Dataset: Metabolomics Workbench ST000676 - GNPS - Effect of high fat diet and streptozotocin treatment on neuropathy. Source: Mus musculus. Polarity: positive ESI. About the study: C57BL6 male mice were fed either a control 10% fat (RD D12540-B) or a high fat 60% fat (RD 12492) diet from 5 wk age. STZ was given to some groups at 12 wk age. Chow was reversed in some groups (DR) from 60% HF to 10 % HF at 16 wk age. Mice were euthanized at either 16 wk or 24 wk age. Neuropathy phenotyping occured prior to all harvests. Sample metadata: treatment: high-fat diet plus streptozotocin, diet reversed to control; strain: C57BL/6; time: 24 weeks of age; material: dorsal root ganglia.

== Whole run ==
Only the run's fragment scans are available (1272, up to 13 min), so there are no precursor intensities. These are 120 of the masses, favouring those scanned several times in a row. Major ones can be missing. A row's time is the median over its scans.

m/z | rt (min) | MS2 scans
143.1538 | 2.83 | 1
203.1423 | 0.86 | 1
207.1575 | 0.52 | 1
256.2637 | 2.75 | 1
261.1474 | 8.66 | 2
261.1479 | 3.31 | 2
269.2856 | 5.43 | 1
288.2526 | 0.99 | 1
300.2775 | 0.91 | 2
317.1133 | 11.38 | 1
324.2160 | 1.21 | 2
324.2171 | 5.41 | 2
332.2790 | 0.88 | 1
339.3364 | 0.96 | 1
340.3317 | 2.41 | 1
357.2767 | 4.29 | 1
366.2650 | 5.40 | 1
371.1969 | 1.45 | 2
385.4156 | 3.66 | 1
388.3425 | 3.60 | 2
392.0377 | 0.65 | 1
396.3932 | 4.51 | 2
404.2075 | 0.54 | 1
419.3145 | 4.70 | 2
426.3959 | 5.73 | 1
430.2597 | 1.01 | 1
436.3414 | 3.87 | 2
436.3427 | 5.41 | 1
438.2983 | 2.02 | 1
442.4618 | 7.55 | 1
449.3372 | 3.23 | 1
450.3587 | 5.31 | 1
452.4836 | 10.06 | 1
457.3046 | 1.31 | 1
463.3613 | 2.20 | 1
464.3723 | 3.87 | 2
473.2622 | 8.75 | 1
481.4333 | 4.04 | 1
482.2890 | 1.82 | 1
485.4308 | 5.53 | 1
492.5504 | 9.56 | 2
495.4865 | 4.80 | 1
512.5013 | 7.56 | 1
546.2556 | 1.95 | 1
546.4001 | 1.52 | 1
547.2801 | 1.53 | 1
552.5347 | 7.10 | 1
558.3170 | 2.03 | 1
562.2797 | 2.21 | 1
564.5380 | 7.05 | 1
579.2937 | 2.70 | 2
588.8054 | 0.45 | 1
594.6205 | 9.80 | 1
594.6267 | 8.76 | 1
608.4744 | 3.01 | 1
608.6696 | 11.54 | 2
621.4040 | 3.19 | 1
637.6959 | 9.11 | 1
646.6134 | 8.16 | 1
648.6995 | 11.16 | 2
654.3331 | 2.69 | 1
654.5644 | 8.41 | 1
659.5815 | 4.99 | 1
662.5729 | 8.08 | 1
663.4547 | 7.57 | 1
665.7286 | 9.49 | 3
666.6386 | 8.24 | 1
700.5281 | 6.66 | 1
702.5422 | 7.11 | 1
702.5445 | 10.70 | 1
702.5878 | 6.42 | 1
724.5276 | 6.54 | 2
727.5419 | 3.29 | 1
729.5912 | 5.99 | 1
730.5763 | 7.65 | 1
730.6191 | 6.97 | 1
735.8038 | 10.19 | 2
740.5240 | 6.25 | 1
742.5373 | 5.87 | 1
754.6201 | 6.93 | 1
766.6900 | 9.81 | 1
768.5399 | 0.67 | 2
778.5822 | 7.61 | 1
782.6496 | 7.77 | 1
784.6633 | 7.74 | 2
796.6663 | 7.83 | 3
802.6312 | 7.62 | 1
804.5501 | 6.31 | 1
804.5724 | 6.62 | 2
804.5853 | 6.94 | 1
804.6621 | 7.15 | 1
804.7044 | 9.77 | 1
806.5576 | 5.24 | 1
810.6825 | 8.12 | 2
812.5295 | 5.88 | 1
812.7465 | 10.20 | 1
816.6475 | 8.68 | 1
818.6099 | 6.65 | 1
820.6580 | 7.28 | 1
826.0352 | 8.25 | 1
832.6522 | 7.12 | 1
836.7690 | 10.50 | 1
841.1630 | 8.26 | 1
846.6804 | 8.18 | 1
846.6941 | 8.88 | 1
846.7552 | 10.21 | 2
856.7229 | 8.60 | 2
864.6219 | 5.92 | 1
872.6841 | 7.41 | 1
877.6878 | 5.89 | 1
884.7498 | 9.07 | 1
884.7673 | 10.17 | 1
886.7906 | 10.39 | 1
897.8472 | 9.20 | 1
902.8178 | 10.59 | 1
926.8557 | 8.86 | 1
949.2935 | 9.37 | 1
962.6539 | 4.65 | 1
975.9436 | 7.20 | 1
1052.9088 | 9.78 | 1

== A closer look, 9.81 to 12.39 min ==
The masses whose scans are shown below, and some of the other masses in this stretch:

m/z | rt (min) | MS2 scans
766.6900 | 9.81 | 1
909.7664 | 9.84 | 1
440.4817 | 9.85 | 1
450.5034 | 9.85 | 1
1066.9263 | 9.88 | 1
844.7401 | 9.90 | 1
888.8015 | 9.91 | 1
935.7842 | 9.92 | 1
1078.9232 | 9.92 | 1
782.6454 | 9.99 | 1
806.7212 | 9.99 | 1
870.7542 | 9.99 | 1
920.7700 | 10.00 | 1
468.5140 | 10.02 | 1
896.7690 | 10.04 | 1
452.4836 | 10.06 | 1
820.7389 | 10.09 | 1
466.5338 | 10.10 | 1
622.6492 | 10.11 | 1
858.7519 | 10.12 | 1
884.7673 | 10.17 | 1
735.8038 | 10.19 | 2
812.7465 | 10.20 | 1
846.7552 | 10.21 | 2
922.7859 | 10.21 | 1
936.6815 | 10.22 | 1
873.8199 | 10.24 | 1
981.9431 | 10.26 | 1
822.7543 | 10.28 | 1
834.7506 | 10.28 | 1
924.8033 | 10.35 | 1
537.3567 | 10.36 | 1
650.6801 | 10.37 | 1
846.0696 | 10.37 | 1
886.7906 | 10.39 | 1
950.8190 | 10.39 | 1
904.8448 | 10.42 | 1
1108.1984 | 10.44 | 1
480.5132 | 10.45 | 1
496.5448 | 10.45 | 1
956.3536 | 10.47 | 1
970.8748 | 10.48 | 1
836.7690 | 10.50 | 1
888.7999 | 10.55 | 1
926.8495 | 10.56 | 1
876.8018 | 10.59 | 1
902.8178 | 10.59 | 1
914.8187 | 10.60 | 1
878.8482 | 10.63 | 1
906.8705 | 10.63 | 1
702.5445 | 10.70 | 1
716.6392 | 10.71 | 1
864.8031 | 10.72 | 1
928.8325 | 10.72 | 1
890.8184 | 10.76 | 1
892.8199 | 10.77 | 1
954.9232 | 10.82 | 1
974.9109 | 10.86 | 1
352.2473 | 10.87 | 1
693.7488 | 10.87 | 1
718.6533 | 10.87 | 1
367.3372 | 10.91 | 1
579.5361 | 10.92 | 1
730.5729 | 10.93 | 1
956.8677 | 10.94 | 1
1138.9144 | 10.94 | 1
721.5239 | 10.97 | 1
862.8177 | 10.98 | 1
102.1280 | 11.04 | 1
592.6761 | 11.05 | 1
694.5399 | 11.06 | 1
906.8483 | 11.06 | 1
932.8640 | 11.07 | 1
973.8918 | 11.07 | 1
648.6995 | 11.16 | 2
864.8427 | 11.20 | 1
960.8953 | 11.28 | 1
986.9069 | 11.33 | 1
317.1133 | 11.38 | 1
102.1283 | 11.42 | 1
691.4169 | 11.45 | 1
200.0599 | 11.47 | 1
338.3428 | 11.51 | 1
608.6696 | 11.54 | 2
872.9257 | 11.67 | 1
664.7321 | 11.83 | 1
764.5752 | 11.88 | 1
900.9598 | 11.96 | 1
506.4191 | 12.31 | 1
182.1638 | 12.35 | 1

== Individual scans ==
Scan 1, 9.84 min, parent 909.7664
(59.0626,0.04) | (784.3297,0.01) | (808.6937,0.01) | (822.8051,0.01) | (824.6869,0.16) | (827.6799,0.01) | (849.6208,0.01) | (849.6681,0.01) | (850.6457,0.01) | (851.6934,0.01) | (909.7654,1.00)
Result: Ion formula C57H101N2O6+; adduct and structure open. Another ion of the same compound would help confirm this.
Peak assignments: 808.6937 C56H90NO2+ | 824.6869 C56H90NO3+ | 827.6799 C51H91N2O6+ | 909.7654 C57H101N2O6+ precursor

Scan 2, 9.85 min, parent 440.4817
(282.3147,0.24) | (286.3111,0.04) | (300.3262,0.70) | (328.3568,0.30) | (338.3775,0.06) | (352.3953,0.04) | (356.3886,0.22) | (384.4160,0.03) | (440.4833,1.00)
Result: Ion formula C29H62NO+; adduct and structure open. This scan alone may not settle the call.
Peak assignments: 282.3147 C19H40N+ | 286.3111 C18H40NO+ | 300.3262 C19H42NO+ | 328.3568 C21H46NO+ | 338.3775 C23H48N+ | 352.3953 C24H50N+ | 356.3886 C23H50NO+ | 440.4833 C29H62NO+ precursor

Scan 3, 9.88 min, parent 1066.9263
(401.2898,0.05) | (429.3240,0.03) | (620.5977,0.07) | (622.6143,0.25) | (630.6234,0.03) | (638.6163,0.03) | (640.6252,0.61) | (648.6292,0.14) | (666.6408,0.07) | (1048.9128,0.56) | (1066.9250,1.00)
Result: Tentatively CCCCCCCCCCCC=CC(O)C(COC1OC(CO)C(O)C(O)C1OC(=O)CCCCCCCCCCCCCCC)NC(=O)C(O)CCCCCCCCCCCCCCCCCCCCCCCC or a related isomer (C64H123NO10, [M+H]+). Class: Sphingolipids.
Peak assignments: 401.2898 C22H41O6+ | 620.5977 C40H78NO3+ | 622.6143 C40H80NO3+ | 640.6252 C40H82NO4+ | 648.6292 C42H82NO3+ | 666.6408 C42H84NO4+ | 1048.9128 C64H122NO9+ | 1066.9250 C64H124NO10+ precursor

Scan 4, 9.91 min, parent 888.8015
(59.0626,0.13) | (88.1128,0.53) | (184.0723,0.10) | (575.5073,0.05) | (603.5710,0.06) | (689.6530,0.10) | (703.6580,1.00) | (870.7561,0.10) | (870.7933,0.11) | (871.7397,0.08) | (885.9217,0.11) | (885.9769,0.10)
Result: Ion formula C56H106NO6+; adduct and structure open.
Peak assignments: 603.5710 C40H75O3+ | 703.6580 C46H87O4+ | 870.7933 C56H104NO5+

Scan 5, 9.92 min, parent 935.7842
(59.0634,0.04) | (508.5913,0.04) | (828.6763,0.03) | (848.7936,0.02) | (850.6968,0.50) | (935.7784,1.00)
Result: Ion formula probably C59H103N2O6+. Another ion of the same compound would help confirm this.
Peak assignments: 850.6968 C54H92NO6+ | 935.7784 C59H103N2O6+ precursor

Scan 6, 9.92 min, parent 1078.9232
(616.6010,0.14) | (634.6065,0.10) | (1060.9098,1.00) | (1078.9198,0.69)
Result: Ion C65H124NO10+, likely [M+H]+ of C65H123NO10; structure open. Class: Sphingolipids.
Peak assignments: 616.6010 C41H78NO2+ | 1060.9098 C65H122NO9+ | 1078.9198 C65H124NO10+ precursor
Chance of each structure for C65H123NO10 [M+H]+: CCCCCCC=CCCCCCCCCCC(=O)OC1C(OCC(NC(=O)C(O)CCCCCCCCCCCCCCCCCCCCCC)C(O)C=CCCCCCCCCCCCC)OC(CO)C(O)C1O: 0.23 | CCCCCCCCC=CCCCCCCCC(=O)OC1C(OCC(NC(=O)C(O)CCCCCCCCCCCCCCCCCCCCC)C(O)C=CCCCCCCCCCCCCC)OC(CO)C(O)C1O (in silico): 0.03 | other: 0.74

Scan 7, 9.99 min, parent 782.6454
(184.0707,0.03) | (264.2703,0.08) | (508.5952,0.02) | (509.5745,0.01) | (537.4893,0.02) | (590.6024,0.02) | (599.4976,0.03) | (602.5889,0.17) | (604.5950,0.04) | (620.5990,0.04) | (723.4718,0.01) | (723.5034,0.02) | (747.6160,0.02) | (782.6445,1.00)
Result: Ion C46H88NO8+, likely [M+H-H2O]+ of C46H89NO9; structure open.
Peak assignments: 537.4893 C34H65O4+ | 602.5889 C40H76NO2+ | 620.5990 C40H78NO3+ | 747.6160 C46H83O7+ | 782.6445 C46H88NO8+ precursor

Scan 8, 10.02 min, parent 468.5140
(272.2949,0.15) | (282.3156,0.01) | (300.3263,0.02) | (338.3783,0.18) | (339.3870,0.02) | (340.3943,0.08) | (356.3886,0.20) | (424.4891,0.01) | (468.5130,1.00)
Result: Ion C31H66NO+, likely [M]+ of C31H66NO; structure open. Class: Organonitrogen compounds.
Peak assignments: 272.2949 C17H38NO+ | 282.3156 C19H40N+ | 300.3263 C19H42NO+ | 338.3783 C23H48N+ | 340.3943 C23H50N+ | 356.3886 C23H50NO+ | 424.4891 C29H62N+ | 468.5130 C31H66NO+ precursor

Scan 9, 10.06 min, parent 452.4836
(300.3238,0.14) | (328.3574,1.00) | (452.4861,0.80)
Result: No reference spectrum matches. Tentative formulas, best first: C30H62NO+ 0.87. If right, neutral C30H61NO, [M+H]+. Assuming C30H62NO+: fragment formulas: 328.3574 C21H46NO+, 300.3238 C19H42NO+.

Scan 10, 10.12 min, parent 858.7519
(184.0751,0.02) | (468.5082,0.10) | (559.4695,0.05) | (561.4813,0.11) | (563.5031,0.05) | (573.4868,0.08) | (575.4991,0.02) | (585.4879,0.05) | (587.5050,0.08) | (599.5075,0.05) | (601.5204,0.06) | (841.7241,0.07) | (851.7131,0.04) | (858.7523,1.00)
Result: Ion formula C54H100NO6+; adduct and structure open. Class: Glycerolipids.
Peak assignments: 184.0751 C12H10NO+ | 559.4695 C36H63O4+ | 563.5031 C36H67O4+ | 573.4868 C37H65O4+ | 575.4991 C37H67O4+ | 585.4879 C38H65O4+ | 587.5050 C38H67O4+ | 601.5204 C39H69O4+ | 841.7241 C54H97O6+ | 858.7523 C54H100NO6+ precursor

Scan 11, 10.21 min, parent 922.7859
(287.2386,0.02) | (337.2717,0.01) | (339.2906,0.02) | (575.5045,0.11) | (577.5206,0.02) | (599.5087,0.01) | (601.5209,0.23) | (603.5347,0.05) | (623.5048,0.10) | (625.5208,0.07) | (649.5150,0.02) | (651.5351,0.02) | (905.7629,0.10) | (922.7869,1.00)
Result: Ion formula C59H104NO6+; adduct and structure open. Class: Glycerolipids.
Peak assignments: 287.2386 C20H31O+ | 337.2717 C21H37O3+ | 339.2906 C21H39O3+ | 575.5045 C37H67O4+ | 603.5347 C39H71O4+ | 623.5048 C41H67O4+ | 625.5208 C41H69O4+ | 649.5150 C43H69O4+ | 651.5351 C43H71O4+ | 905.7629 C59H101O6+ | 922.7869 C59H104NO6+ precursor

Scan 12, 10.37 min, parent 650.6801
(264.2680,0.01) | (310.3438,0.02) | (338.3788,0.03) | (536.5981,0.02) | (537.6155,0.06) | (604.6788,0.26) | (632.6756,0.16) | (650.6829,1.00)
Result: Likely inorganic or metal-containing ion.

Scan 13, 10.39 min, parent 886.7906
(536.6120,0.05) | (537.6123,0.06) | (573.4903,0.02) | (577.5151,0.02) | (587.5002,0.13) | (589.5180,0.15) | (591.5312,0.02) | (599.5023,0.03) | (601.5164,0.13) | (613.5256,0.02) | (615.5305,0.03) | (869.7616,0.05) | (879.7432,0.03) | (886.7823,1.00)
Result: Ion formula C56H104NO6+; adduct and structure open. Class: Glycerolipids.
Peak assignments: 536.6120 C37H78N+ | 573.4903 C37H65O4+ | 577.5151 C37H69O4+ | 587.5002 C38H67O4+ | 589.5180 C38H69O4+ | 591.5312 C38H71O4+ | 599.5023 C39H67O4+ | 601.5164 C39H69O4+ | 615.5305 C40H71O4+ | 869.7616 C56H101O6+ | 886.7823 C56H104NO6+ precursor

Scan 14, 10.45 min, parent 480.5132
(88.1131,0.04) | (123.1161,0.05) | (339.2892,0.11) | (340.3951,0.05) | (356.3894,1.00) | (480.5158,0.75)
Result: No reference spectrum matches. Tentative formulas, best first: C32H66NO+ 0.87. If right, neutral C32H65NO, [M+H]+. Assuming C32H66NO+: assigned ions: 356.3894 C23H50NO+, 340.3951 C23H50N+, 123.1161 C9H15+, 88.1131 C5H14N+.

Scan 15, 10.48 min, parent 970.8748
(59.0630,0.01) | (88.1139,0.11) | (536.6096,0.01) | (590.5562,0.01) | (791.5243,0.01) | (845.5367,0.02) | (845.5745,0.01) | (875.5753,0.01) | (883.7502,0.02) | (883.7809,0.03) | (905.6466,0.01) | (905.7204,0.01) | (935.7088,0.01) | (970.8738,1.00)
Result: Ion formula probably C62H116NO6+. This scan alone may not settle the call.

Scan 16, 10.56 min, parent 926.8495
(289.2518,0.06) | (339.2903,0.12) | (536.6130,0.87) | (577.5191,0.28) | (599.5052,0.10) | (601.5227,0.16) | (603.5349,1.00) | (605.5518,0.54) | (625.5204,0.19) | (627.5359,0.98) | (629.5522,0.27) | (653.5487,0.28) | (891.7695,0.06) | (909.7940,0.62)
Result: Ion formula probably C60H112NO5+. Another ion of the same compound would help confirm this.
Peak assignments: 289.2518 C20H33O+ | 339.2903 C21H39O3+ | 536.6130 C37H78N+ | 577.5191 C37H69O4+ | 599.5052 C39H67O4+ | 603.5349 C39H71O4+ | 605.5518 C39H73O4+ | 627.5359 C41H71O4+ | 629.5522 C41H73O4+

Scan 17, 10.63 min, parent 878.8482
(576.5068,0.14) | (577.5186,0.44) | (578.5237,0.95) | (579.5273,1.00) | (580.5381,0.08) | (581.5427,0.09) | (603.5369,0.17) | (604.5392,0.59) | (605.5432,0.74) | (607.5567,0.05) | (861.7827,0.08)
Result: Ion formula probably C56H112NO5+.

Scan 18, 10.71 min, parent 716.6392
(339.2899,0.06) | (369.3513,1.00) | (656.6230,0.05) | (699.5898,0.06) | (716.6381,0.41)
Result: Ion formula probably C49H82NO2+.
Peak assignments: 369.3513 C27H45+ | 716.6381 C49H82NO2+ precursor

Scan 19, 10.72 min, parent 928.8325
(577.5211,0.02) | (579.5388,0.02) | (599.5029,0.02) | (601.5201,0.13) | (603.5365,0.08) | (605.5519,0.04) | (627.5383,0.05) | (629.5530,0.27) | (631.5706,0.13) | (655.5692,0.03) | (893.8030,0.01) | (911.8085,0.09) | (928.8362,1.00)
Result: Ion formula C59H110NO6+; adduct and structure open. Class: Glycerolipids.
Peak assignments: 577.5211 C37H69O4+ | 599.5029 C39H67O4+ | 601.5201 C39H69O4+ | 603.5365 C39H71O4+ | 605.5519 C39H73O4+ | 629.5530 C41H73O4+ | 655.5692 C43H75O4+ | 911.8085 C59H107O6+ | 928.8362 C59H110NO6+ precursor

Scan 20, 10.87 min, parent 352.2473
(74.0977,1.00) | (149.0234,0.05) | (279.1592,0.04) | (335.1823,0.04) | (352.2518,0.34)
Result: Ion formula C20H34NO4+; adduct and structure open. This scan alone may not settle the call.

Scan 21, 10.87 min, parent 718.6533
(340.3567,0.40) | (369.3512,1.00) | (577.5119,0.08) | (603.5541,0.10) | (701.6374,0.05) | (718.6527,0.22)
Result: Ion formula C49H84NO2+; adduct and structure open. Class: Steroids and steroid derivatives. This scan alone may not settle the call.
Peak assignments: 340.3567 C22H46NO+ | 369.3512 C27H45+ | 718.6527 C49H84NO2+ precursor

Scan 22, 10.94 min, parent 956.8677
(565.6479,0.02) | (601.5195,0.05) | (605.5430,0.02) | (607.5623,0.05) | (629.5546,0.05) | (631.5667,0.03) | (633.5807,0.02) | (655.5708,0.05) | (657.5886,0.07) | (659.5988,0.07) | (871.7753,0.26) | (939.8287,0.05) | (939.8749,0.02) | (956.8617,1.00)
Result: Ion formula C61H114NO6+; adduct and structure open. Class: Glycerolipids. This scan alone may not settle the call.
Peak assignments: 601.5195 C39H69O4+ | 607.5623 C39H75O4+ | 631.5667 C41H75O4+ | 633.5807 C41H77O4+ | 659.5988 C43H79O4+ | 871.7753 C56H103O6+ | 939.8287 C61H111O6+ | 956.8617 C61H114NO6+ precursor

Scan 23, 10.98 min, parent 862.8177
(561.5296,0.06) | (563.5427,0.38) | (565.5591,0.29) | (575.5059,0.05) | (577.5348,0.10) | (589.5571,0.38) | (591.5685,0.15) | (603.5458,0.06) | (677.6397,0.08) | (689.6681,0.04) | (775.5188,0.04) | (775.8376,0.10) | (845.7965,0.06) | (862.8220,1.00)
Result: Ion formula probably C55H108NO5+.
Peak assignments: 563.5427 C37H71O3+ | 589.5571 C39H73O3+ | 591.5685 C39H75O3+ | 677.6397 C44H85O4+ | 845.7965 C55H105O5+ | 862.8220 C55H108NO5+ precursor

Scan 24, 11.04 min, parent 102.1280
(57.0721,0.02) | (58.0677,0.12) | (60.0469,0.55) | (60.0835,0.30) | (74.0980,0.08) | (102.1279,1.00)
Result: Ion formula probably C6H16N+. Possibly formed in the source.

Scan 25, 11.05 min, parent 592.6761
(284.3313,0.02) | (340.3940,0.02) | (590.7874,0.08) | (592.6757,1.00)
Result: Ion formula probably C41H86N+.

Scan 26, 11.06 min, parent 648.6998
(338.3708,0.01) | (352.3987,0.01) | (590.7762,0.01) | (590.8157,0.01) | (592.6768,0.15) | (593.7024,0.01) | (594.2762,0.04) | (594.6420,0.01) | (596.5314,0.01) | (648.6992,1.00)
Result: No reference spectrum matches. Tentative formulas, best first: C44H90NO+ 0.12.

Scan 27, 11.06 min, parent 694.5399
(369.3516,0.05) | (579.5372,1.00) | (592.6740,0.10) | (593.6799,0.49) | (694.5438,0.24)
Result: Likely inorganic or metal-containing ion.

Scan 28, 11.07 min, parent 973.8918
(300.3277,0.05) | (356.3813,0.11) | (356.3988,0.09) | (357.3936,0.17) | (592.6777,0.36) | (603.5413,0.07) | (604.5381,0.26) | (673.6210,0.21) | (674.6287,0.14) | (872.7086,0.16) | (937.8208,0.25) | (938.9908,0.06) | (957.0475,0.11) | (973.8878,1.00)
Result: Ion formula C61H117N2O6+; adduct and structure open. Another ion of the same compound would help confirm this.
Peak assignments: 300.3277 C19H42NO+ | 592.6777 C41H86N+ | 673.6210 C43H81N2O3+ | 674.6287 C40H84NO6+ | 973.8878 C61H117N2O6+ precursor

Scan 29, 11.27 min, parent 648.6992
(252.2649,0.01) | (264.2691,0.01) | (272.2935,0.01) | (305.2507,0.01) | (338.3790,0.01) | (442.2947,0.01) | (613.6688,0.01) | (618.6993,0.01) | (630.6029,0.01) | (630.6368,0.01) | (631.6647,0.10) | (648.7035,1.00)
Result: Ion formula probably C44H90NO+. This scan alone may not settle the call.

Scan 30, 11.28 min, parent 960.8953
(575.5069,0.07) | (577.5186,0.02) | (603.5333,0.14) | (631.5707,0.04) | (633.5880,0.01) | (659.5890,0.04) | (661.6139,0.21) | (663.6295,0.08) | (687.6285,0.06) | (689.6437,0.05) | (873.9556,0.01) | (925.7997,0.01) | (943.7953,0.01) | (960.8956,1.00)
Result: Ion formula C61H118NO6+; adduct and structure open. Class: Glycerolipids.
Peak assignments: 577.5186 C37H69O4+ | 603.5333 C39H71O4+ | 661.6139 C43H81O4+ | 663.6295 C43H83O4+ | 687.6285 C45H83O4+ | 689.6437 C45H85O4+ | 960.8956 C61H118NO6+ precursor

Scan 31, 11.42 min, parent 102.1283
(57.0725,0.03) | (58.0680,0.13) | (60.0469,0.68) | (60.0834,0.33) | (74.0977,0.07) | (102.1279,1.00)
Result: Ion formula probably C6H16N+.

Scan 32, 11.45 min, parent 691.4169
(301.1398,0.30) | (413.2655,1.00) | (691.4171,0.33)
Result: Ion formula C40H60NaO8+; adduct and structure open. This scan alone may not settle the call.
Peak assignments: 301.1398 C16H22NaO4+ | 691.4171 C40H60NaO8+ precursor

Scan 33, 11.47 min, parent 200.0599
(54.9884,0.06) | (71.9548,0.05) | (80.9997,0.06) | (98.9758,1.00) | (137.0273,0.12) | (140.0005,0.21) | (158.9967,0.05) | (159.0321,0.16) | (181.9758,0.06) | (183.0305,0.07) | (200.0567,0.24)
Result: Probably not a sample metabolite as such: calcium adduct ion, CaC7H14NO3+.

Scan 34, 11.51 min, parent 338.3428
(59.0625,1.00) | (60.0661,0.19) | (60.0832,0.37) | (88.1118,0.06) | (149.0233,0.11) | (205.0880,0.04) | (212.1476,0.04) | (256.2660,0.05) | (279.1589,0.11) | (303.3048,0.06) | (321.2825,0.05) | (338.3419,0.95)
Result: Ion formula probably C22H44NO+. The call may need more than this one scan.

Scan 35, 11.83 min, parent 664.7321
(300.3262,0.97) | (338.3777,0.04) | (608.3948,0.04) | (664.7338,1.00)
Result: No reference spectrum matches. Tentative formulas, best first: C45H94NO+ 0.77. Assuming C45H94NO+: peaks explained: 338.3777 C23H48N+, 300.3262 C19H42NO+.

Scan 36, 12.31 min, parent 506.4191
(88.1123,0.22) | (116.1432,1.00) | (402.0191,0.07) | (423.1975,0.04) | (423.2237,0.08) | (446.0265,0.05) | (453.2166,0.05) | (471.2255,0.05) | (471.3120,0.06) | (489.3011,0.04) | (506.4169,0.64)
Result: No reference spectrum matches. Tentative formulas, best first: C31H56NO4+ 0.13. Low-mass fragments fit 116.1432 C7H18N+, 88.1123 C5H14N+.

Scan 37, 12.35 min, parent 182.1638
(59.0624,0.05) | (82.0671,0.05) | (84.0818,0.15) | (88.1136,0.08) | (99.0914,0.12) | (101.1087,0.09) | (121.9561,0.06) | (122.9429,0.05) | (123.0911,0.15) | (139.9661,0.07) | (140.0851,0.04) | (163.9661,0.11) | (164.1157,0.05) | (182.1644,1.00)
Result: Ion formula probably C10H20N3+. The call may need more than this one scan.

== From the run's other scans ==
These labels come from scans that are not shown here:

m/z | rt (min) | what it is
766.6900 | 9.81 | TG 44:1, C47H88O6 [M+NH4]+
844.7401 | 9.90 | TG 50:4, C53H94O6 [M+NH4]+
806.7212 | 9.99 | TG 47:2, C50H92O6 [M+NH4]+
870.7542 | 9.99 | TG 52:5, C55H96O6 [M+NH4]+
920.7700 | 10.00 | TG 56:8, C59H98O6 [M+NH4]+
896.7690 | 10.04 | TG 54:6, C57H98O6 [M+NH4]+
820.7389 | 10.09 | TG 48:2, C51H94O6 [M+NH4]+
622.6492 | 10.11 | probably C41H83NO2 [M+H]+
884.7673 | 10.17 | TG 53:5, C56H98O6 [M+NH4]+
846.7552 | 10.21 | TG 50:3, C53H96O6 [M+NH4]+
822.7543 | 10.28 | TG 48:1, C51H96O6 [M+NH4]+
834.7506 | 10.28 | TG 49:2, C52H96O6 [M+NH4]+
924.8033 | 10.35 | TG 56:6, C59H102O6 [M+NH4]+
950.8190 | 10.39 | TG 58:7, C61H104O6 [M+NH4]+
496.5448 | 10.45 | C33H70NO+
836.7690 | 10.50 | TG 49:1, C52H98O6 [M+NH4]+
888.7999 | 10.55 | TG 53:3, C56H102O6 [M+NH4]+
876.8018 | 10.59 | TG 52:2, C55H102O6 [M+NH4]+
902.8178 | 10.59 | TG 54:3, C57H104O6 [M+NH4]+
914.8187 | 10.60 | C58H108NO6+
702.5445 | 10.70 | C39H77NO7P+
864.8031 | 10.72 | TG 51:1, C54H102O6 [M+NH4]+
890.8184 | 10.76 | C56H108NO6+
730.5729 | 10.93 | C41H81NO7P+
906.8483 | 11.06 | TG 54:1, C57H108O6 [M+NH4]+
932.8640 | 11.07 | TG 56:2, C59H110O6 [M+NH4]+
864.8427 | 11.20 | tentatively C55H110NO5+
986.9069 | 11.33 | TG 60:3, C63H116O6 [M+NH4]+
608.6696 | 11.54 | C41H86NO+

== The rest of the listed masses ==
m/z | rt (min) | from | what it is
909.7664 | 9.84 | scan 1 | probably C57H101N2O6+
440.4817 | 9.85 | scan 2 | probably C29H62NO+
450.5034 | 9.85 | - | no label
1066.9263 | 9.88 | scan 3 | tentatively CCCCCCCCCCCC=CC(O)C(COC1OC(CO)C(O)C(O)C1OC(=O)CCCCCCCCCCCCCCC)NC(=O)C(O)CCCCCCCCCCCCCCCCCCCCCCCC or an isomer, C64H123NO10 [M+H]+
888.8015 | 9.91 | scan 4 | C56H106NO6+
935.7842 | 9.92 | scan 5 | tentatively C59H103N2O6+
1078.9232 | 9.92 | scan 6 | probably C65H123NO10 [M+H]+
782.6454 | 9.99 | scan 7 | probably C46H89NO9 [M+H-H2O]+
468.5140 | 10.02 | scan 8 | probably C31H66NO [M]+
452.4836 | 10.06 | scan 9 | no label
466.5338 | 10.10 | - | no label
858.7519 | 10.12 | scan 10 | C54H100NO6+
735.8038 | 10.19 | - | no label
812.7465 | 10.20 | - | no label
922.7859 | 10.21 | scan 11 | C59H104NO6+
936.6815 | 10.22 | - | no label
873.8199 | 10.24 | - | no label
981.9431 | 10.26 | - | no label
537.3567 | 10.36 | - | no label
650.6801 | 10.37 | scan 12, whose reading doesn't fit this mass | no label
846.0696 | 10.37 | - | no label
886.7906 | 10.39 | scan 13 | C56H104NO6+
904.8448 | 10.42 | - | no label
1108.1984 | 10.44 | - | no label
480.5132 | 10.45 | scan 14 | no label
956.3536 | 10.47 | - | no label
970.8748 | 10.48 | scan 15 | tentatively C62H116NO6+
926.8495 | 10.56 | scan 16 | tentatively C60H112NO5+
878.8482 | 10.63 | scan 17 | tentatively C56H112NO5+
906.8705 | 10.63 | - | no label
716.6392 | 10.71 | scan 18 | tentatively C49H82NO2+
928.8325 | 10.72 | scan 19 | C59H110NO6+
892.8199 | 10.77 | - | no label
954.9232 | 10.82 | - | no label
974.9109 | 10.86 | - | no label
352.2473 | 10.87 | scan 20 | probably C20H34NO4+
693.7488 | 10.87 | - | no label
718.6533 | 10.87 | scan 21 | probably C49H84NO2+
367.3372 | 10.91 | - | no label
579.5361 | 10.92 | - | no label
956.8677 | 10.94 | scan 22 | probably C61H114NO6+
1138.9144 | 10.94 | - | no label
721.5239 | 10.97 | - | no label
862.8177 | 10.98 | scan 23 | tentatively C55H108NO5+
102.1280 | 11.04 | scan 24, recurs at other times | tentatively C6H16N+ (perhaps background, or a peak's tail)
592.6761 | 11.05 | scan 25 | tentatively C41H86N+
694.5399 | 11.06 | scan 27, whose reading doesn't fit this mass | no label
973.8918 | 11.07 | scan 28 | probably C61H117N2O6+
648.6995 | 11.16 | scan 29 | tentatively C44H90NO+
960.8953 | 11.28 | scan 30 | C61H118NO6+
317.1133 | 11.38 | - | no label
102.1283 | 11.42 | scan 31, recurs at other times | tentatively C6H16N+ (perhaps background, or a peak's tail)
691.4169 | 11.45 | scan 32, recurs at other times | probably C40H60NaO8+ (perhaps background, or a peak's tail)
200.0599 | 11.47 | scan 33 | probably a calcium adduct ion
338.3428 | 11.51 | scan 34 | tentatively C22H44NO+
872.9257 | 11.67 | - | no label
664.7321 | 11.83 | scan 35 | no label
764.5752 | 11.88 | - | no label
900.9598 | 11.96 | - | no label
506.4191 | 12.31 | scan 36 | no label
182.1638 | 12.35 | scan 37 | tentatively C10H20N3+